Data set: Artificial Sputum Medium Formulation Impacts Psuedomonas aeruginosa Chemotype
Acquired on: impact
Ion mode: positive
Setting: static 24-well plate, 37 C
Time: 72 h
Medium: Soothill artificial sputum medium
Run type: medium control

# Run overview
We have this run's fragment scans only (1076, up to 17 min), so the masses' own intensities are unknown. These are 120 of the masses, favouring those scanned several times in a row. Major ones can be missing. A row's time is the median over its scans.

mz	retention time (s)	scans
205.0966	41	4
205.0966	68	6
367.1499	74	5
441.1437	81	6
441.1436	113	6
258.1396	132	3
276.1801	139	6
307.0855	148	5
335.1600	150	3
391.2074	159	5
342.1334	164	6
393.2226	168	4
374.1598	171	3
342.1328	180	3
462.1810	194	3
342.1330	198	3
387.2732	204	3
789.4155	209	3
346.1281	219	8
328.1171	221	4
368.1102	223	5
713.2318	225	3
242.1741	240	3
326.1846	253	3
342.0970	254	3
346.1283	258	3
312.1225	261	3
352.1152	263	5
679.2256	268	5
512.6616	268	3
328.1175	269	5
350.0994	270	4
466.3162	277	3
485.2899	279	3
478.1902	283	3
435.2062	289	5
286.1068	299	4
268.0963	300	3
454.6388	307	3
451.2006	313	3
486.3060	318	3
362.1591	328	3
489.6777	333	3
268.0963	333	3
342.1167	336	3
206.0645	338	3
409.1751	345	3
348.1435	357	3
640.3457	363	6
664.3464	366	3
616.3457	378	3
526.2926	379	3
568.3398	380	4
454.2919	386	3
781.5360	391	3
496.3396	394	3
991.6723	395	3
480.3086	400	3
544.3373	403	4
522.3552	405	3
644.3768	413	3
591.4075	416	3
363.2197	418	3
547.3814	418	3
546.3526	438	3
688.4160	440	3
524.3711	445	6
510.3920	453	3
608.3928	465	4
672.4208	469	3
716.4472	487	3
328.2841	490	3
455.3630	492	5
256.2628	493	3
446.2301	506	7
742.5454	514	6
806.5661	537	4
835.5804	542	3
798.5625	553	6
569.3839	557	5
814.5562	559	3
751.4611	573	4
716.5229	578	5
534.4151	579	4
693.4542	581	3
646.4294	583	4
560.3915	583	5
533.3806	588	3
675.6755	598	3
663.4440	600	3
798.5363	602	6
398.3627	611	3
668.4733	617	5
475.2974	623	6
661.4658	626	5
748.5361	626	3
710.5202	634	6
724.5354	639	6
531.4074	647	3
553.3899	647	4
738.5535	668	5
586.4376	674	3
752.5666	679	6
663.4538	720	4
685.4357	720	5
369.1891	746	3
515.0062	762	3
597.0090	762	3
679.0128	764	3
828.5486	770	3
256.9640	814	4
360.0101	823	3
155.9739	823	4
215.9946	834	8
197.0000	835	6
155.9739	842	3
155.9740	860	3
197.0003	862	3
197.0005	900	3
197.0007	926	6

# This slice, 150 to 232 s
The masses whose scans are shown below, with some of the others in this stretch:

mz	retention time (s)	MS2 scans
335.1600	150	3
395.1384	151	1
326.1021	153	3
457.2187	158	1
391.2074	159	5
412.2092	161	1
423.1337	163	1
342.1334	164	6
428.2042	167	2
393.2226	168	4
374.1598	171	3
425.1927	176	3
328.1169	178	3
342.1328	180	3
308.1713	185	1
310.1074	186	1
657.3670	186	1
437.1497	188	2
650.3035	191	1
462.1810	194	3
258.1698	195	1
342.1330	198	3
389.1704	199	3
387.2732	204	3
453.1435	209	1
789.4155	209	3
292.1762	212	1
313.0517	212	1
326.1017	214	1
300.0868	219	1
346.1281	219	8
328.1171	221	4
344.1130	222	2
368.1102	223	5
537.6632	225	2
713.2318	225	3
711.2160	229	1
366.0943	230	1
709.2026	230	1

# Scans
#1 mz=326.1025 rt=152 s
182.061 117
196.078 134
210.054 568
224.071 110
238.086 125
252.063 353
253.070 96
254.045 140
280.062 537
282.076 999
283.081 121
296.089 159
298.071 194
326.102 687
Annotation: Likely formula C18H15NO5 ([M+H]+, ion C18H16NO5+).
Peaks: 326.102 precursor; 298.071 C16H12NO5+; 282.076 C16H12NO4+; 280.062 C16H10NO4+; 254.045 C14H8NO4+; 238.086 C15H12NO2+; 224.071 C14H10NO2+; 210.054 C13H8NO2+; 182.061 C12H8NO+

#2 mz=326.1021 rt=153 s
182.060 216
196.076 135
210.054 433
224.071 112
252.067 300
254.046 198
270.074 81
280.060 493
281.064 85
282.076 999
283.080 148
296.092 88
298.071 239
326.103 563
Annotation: Likely formula C18H15NO5 ([M+H]+, ion C18H16NO5+).
Peaks: 326.103 precursor; 298.071 C16H12NO5+; 296.092 C17H14NO4+; 282.076 C16H12NO4+; 280.060 C16H10NO4+; 270.074 C15H12NO4+; 252.067 C15H10NO3+; 224.071 C14H10NO2+; 210.054 C13H8NO2+; 196.076 C13H10NO+; 182.060 C12H8NO+

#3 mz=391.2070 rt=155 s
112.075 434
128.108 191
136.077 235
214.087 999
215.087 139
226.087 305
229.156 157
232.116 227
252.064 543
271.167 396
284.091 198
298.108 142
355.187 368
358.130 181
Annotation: The ion is C17H31N2O8+. This scan alone may not settle the call.

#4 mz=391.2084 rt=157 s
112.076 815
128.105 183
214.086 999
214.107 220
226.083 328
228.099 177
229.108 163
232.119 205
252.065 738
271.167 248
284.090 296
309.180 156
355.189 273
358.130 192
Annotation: Likely formula C17H30N2O8 ([M+H]+, ion C17H31N2O8+). This scan alone may not settle the call.
Peaks: 309.180 C16H25N2O4+; 232.119 C10H18NO5+; 229.108 C11H17O5+; 228.099 C11H16O5+•; 226.083 C11H14O5+•; 214.107 C10H16NO4+; 214.086 C13H12NO2+; 112.076 C6H10NO+

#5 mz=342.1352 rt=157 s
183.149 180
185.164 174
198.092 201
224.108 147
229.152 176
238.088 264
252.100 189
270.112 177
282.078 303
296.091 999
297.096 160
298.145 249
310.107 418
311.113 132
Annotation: Tentative composition C19H20NO5+. This scan alone may not settle the call.
Peaks: 310.107 C18H16NO4+; 298.145 C18H20NO3+; 296.091 C17H14NO4+; 270.112 C16H16NO3+; 252.100 C13H16O5+•; 224.108 C15H14NO+; 198.092 C13H12NO+

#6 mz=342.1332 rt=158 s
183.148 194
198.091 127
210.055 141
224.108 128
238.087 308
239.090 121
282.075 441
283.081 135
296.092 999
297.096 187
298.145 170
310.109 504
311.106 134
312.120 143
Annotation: The ion is C19H20NO5+.
Peaks: 310.109 C18H16NO4+; 298.145 C18H20NO3+; 296.092 C17H14NO4+; 282.075 C16H12NO4+; 238.087 C15H12NO2+; 224.108 C15H14NO+; 210.055 C13H8NO2+; 198.091 C13H12NO+

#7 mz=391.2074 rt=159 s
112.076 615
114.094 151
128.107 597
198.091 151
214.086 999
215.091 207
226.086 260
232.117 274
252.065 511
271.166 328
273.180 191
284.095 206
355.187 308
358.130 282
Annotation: Likely formula C17H30N2O8 ([M+H]+, ion C17H31N2O8+). Class: Carboxylic acids and derivatives. This scan alone may not settle the call.
Peaks: 355.187 C17H27N2O6+; 273.180 C13H25N2O4+; 271.166 C13H23N2O4+; 232.117 C10H18NO5+; 214.086 C13H12NO2+; 198.091 C13H12NO+; 128.107 C7H14NO+; 112.076 C6H10NO+

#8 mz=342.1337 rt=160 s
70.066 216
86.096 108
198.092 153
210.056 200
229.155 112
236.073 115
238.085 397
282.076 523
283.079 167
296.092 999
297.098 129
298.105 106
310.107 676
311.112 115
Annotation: The ion is C19H20NO5+.
Peaks: 310.107 C18H16NO4+; 298.105 C17H16NO4+; 296.092 C17H14NO4+; 282.076 C16H12NO4+; 238.085 C15H12NO2+; 210.056 C13H8NO2+; 198.092 C13H12NO+; 86.096 C5H12N+; 70.066 C4H8N+

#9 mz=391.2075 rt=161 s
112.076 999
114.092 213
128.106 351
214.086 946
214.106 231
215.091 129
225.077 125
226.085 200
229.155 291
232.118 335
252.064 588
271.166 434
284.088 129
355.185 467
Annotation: Likely formula C17H30N2O8 ([M+H]+, ion C17H31N2O8+). Class: Carboxylic acids and derivatives. This scan alone may not settle the call.
Peaks: 355.185 C17H27N2O6+; 271.166 C13H23N2O4+; 232.118 C10H18NO5+; 229.155 C11H21N2O3+; 214.106 C10H16NO4+; 214.086 C13H12NO2+; 128.106 C7H14NO+; 114.092 C6H12NO+; 112.076 C6H10NO+

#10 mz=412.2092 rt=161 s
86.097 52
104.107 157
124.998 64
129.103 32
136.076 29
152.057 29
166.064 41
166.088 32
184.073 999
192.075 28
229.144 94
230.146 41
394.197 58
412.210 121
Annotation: Likely formula C17H34NO8P ([M+H]+, ion C17H35NO8P+). Class: Glycerophospholipids.
Peaks: 412.210 precursor; 394.197 C17H33NO7P+; 229.144 C12H21O4+; 166.064 C12H8N+; 104.107 C5H14NO+

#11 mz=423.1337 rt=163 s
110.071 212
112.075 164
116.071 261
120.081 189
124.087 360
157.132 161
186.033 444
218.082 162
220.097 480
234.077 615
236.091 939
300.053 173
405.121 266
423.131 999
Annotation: Precursor loses H2O to 405.121. Low-mass fragments fit 120.081 C8H10N+, 116.071 C5H10NO2+. Tentative formulas, best first: C18H23N4O6S+ 0.23.

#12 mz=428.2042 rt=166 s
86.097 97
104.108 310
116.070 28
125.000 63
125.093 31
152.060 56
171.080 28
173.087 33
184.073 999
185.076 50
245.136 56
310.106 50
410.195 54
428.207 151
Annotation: Probably LPC 9:1;O2, C17H34NO9P, as [M+H]+.
Peaks: 428.207 precursor; 410.195 C17H33NO8P+; 310.106 C11H21NO7P+; 125.000 C2H6O4P+; 104.108 C5H14NO+; 86.097 C5H12N+

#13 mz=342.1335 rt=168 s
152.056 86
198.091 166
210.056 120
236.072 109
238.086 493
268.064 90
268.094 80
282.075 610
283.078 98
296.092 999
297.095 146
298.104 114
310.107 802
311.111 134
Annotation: The ion is C19H20NO5+.
Peaks: 310.107 C18H16NO4+; 296.092 C17H14NO4+; 282.075 C16H12NO4+; 238.086 C15H12NO2+; 210.056 C13H8NO2+; 198.091 C13H12NO+

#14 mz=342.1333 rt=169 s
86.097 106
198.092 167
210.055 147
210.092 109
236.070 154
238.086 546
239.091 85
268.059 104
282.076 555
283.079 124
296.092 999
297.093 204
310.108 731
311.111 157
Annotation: The ion is C19H20NO5+.
Peaks: 310.108 C18H16NO4+; 296.092 C17H14NO4+; 282.076 C16H12NO4+; 268.059 C15H10NO4+; 238.086 C15H12NO2+; 236.070 C15H10NO2+; 210.092 C14H12NO+; 210.055 C13H8NO2+; 198.092 C13H12NO+; 86.097 C5H12N+

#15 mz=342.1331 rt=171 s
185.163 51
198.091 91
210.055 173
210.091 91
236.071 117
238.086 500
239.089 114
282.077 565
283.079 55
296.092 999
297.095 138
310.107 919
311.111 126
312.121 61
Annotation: The ion is C19H20NO5+.
Peaks: 312.121 C18H18NO4+; 310.107 C18H16NO4+; 296.092 C17H14NO4+; 282.077 C16H12NO4+; 238.086 C15H12NO2+; 236.071 C15H10NO2+; 210.091 C14H12NO+; 210.055 C13H8NO2+; 198.091 C13H12NO+

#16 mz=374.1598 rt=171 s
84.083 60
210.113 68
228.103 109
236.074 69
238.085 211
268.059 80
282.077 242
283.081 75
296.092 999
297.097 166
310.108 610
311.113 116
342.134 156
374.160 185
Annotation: Likely formula C20H23NO6 ([M+H]+, ion C20H24NO6+).
Peaks: 374.160 precursor; 342.134 C19H20NO5+; 310.108 C18H16NO4+; 296.092 C17H14NO4+; 238.085 C15H12NO2+; 228.103 C14H14NO2+; 210.113 C11H16NO3+

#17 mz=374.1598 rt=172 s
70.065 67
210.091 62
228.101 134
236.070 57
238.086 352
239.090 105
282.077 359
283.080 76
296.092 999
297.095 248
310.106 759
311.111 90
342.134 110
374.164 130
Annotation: Likely formula C20H23NO6 ([M+H]+, ion C20H24NO6+).
Peaks: 374.164 precursor; 342.134 C19H20NO5+; 310.106 C18H16NO4+; 296.092 C17H14NO4+; 238.086 C15H12NO2+; 228.101 C14H14NO2+; 210.091 C14H12NO+; 70.065 C4H8N+

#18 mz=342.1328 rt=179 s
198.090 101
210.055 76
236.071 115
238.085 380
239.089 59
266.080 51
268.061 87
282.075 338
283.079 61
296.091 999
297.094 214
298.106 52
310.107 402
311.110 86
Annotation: The ion is C19H20NO5+.
Peaks: 310.107 C18H16NO4+; 298.106 C17H16NO4+; 296.091 C17H14NO4+; 282.075 C16H12NO4+; 268.061 C15H10NO4+; 266.080 C16H12NO3+; 238.085 C15H12NO2+; 236.071 C15H10NO2+; 210.055 C13H8NO2+; 198.090 C13H12NO+

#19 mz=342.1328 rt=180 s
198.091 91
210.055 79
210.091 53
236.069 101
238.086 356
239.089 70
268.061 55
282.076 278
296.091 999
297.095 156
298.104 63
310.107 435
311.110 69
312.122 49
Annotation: The ion is C19H20NO5+.
Peaks: 312.122 C18H18NO4+; 310.107 C18H16NO4+; 296.091 C17H14NO4+; 282.076 C16H12NO4+; 268.061 C15H10NO4+; 238.086 C15H12NO2+; 236.069 C15H10NO2+; 210.091 C14H12NO+; 210.055 C13H8NO2+; 198.091 C13H12NO+

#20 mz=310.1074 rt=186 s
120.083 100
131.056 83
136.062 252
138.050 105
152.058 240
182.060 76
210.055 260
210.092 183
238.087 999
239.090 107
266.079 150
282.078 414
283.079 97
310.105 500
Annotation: Likely formula C18H15NO4 ([M+H]+, ion C18H16NO4+).
Structure candidates for C18H15NO4 [M+H]+, most likely first: Lunamarine, COc1ccc2c(=O)cc(-c3ccc4c(c3)OCO4)n(C)c2c1: 0.15; ethyl 4-(1,3-dioxo-4H-isoquinolin-2-yl)benzoate, CCOC(=O)c1ccc(N2C(=O)Cc3ccccc3C2=O)cc1: 0.05; something else: 0.80
Peaks: 310.105 precursor; 282.078 C16H12NO4+; 238.087 C15H12NO2+; 210.092 C14H12NO+; 210.055 C13H8NO2+; 182.060 C12H8NO+

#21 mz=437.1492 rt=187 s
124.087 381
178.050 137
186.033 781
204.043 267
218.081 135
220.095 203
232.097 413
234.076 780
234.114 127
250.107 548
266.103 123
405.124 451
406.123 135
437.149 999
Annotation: Likely formula C19H24N4O6S ([M+H]+, ion C19H25N4O6S+).
Peaks: 437.149 precursor; 405.124 C18H21N4O5S+; 266.103 C13H16NO5+; 250.107 C13H16NO4+; 234.076 C12H12NO4+; 232.097 C13H14NO3+; 218.081 C12H12NO3+; 178.050 C9H8NO3+; 124.087 C6H10N3+

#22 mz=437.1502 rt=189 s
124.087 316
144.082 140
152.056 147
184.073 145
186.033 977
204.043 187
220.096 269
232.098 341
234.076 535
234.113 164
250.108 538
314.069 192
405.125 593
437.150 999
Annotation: Likely formula C19H24N4O6S ([M+H]+, ion C19H25N4O6S+).
Peaks: 437.150 precursor; 405.125 C18H21N4O5S+; 314.069 C13H16NO6S+; 250.108 C13H16NO4+; 234.113 C13H16NO3+; 234.076 C12H12NO4+; 232.098 C13H14NO3+; 220.096 C12H14NO3+; 124.087 C6H10N3+

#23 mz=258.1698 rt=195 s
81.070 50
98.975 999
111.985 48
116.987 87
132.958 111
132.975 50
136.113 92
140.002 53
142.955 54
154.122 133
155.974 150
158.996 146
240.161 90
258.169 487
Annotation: Tentative composition C13H24NO4+. Much of the strong signal is not assigned to this ion.

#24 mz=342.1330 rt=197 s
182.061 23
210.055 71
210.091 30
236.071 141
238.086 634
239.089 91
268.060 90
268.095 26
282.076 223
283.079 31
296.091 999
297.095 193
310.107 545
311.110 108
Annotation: The ion is C19H20NO5+.
Peaks: 310.107 C18H16NO4+; 296.091 C17H14NO4+; 282.076 C16H12NO4+; 268.060 C15H10NO4+; 238.086 C15H12NO2+; 236.071 C15H10NO2+; 210.055 C13H8NO2+

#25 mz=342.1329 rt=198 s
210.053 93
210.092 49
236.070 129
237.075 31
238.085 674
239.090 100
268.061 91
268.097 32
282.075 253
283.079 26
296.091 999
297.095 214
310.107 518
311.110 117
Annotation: The ion is C19H20NO5+.
Peaks: 310.107 C18H16NO4+; 296.091 C17H14NO4+; 282.075 C16H12NO4+; 268.061 C15H10NO4+; 238.085 C15H12NO2+; 236.070 C15H10NO2+; 210.092 C14H12NO+; 210.053 C13H8NO2+

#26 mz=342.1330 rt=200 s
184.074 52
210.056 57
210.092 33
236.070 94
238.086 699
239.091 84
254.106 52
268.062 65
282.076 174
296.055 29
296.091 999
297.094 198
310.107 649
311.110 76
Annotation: The ion is C19H20NO5+.
Peaks: 310.107 C18H16NO4+; 296.091 C17H14NO4+; 282.076 C16H12NO4+; 238.086 C15H12NO2+; 236.070 C15H10NO2+

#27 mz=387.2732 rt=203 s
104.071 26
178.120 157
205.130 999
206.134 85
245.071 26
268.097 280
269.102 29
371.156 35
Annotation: The ion is C20H36N4NaO2+.
Peaks: 205.130 C10H18N2NaO+; 178.120 C9H17NNaO+

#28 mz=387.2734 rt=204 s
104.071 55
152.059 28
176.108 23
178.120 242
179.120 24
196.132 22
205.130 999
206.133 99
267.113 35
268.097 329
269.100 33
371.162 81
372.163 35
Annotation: The ion is C20H36N4NaO2+.
Peaks: 205.130 C10H18N2NaO+; 178.120 C9H17NNaO+; 104.071 C4H10NO2+

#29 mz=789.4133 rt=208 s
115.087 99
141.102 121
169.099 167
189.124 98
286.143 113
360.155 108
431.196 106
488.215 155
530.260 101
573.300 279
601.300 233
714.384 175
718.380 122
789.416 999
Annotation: Precursor loses C2H5NO2 to 714.384. Low-mass fragments fit 115.087 C5H11N2O+.

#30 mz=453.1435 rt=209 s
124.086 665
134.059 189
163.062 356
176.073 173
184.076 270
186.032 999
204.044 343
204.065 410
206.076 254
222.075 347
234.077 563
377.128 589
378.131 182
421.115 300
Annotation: Tentative formulas, best first: C19H25N4O7S+ 0.14.

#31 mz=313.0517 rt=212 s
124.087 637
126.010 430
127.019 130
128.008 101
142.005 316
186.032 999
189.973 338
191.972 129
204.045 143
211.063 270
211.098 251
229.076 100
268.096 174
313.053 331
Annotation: Tentatively Cc1cc(C)nc(NS(=O)(=O)c2ccc(N)c(Cl)c2)n1 or a related isomer (C12H13ClN4O2S, [M+H]+). Class: Benzene and substituted derivatives.
Structure candidates for C12H13ClN4O2S [M+H]+, most likely first: Cc1cc(C)nc(NS(=O)(=O)c2ccc(N)c(Cl)c2)n1: 0.25; Cc1cc(C)nc(NS(=O)(=O)c2ccc(N)cc2Cl)n1: 0.20; something else: 0.55
Peaks: 313.053 precursor; 229.076 C8H13N4O2S+; 211.098 C12H11N4+; 189.973 C6H5ClNO2S+; 142.005 C6H5ClNO+; 126.010 C6H5ClN+; 124.087 C6H10N3+

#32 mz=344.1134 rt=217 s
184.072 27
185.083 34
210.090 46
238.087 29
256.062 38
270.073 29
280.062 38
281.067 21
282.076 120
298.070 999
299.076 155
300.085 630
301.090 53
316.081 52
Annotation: The ion is C18H18NO6+.
Peaks: 316.081 C16H14NO6+; 300.085 C16H14NO5+; 298.070 C16H12NO5+; 282.076 C16H12NO4+; 210.090 C14H12NO+

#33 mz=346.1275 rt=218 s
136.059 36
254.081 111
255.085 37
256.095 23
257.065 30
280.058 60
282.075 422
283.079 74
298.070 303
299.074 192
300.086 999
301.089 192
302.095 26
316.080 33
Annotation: Likely formula C18H19NO6 ([M+H]+, ion C18H20NO6+).
Peaks: 300.086 C16H14NO5+; 298.070 C16H12NO5+; 282.075 C16H12NO4+; 254.081 C15H12NO3+

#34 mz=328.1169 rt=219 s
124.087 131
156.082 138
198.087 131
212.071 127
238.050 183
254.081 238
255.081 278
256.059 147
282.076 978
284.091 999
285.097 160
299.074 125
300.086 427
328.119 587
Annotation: The ion is C18H18NO5+.
Peaks: 328.119 precursor; 300.086 C16H14NO5+; 284.091 C16H14NO4+; 282.076 C16H12NO4+; 256.059 C14H10NO4+; 254.081 C15H12NO3+; 238.050 C14H8NO3+; 212.071 C13H10NO2+; 198.087 C10H14O4+•

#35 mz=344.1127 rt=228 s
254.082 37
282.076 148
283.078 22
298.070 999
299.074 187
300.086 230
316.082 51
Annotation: The ion is C18H18NO6+.
Peaks: 316.082 C16H14NO6+; 300.086 C16H14NO5+; 298.070 C16H12NO5+; 282.076 C16H12NO4+

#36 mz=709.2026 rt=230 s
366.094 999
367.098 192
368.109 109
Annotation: Tentative formulas, best first: C25H41O23+ 0.42.

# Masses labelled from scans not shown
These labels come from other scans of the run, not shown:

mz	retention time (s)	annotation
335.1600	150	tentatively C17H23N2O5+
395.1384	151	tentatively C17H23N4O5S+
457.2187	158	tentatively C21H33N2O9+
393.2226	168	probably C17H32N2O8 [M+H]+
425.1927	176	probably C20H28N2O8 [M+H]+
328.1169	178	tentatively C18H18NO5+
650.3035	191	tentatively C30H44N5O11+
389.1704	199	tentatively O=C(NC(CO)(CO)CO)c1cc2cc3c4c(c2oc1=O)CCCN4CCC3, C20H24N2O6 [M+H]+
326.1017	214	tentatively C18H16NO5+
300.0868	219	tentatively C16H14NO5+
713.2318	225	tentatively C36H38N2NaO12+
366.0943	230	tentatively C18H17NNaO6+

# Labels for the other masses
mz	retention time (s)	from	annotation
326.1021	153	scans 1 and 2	probably C18H15NO5 [M+H]+
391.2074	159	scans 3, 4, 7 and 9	probably C17H30N2O8 [M+H]+
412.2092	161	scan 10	probably C17H34NO8P [M+H]+
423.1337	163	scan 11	unknown
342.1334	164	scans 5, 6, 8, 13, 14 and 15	tentatively C19H20NO5+
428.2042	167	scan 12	likely LPC 9:1;O2, C17H34NO9P [M+H]+
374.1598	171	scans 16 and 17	probably C20H23NO6 [M+H]+
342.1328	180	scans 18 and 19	C19H20NO5+
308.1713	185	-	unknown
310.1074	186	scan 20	probably C18H15NO4 [M+H]+
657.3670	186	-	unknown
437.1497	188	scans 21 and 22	probably C19H24N4O6S [M+H]+
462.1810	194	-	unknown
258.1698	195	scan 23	tentatively C13H24NO4+ (the spectrum may be mixed)
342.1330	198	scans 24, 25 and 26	C19H20NO5+
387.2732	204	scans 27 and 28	C20H36N4NaO2+
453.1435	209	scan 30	unknown
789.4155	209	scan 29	unknown
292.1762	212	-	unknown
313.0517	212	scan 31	tentatively Cc1cc(C)nc(NS(=O)(=O)c2ccc(N)c(Cl)c2)n1 or an isomer, C12H13ClN4O2S [M+H]+, often an added standard
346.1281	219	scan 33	probably C18H19NO6 [M+H]+
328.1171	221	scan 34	C18H18NO5+
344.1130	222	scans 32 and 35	C18H18NO6+
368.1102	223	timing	probably [M+Na]+ of the molecule that gives 346.1281 (C18H19NO6)
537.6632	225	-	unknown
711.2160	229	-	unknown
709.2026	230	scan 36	unknown

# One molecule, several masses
- At 219 s, 2 masses probably come from one molecule, C18H19NO6: 346.1281 [M+H]+ and 368.1102 [M+Na]+.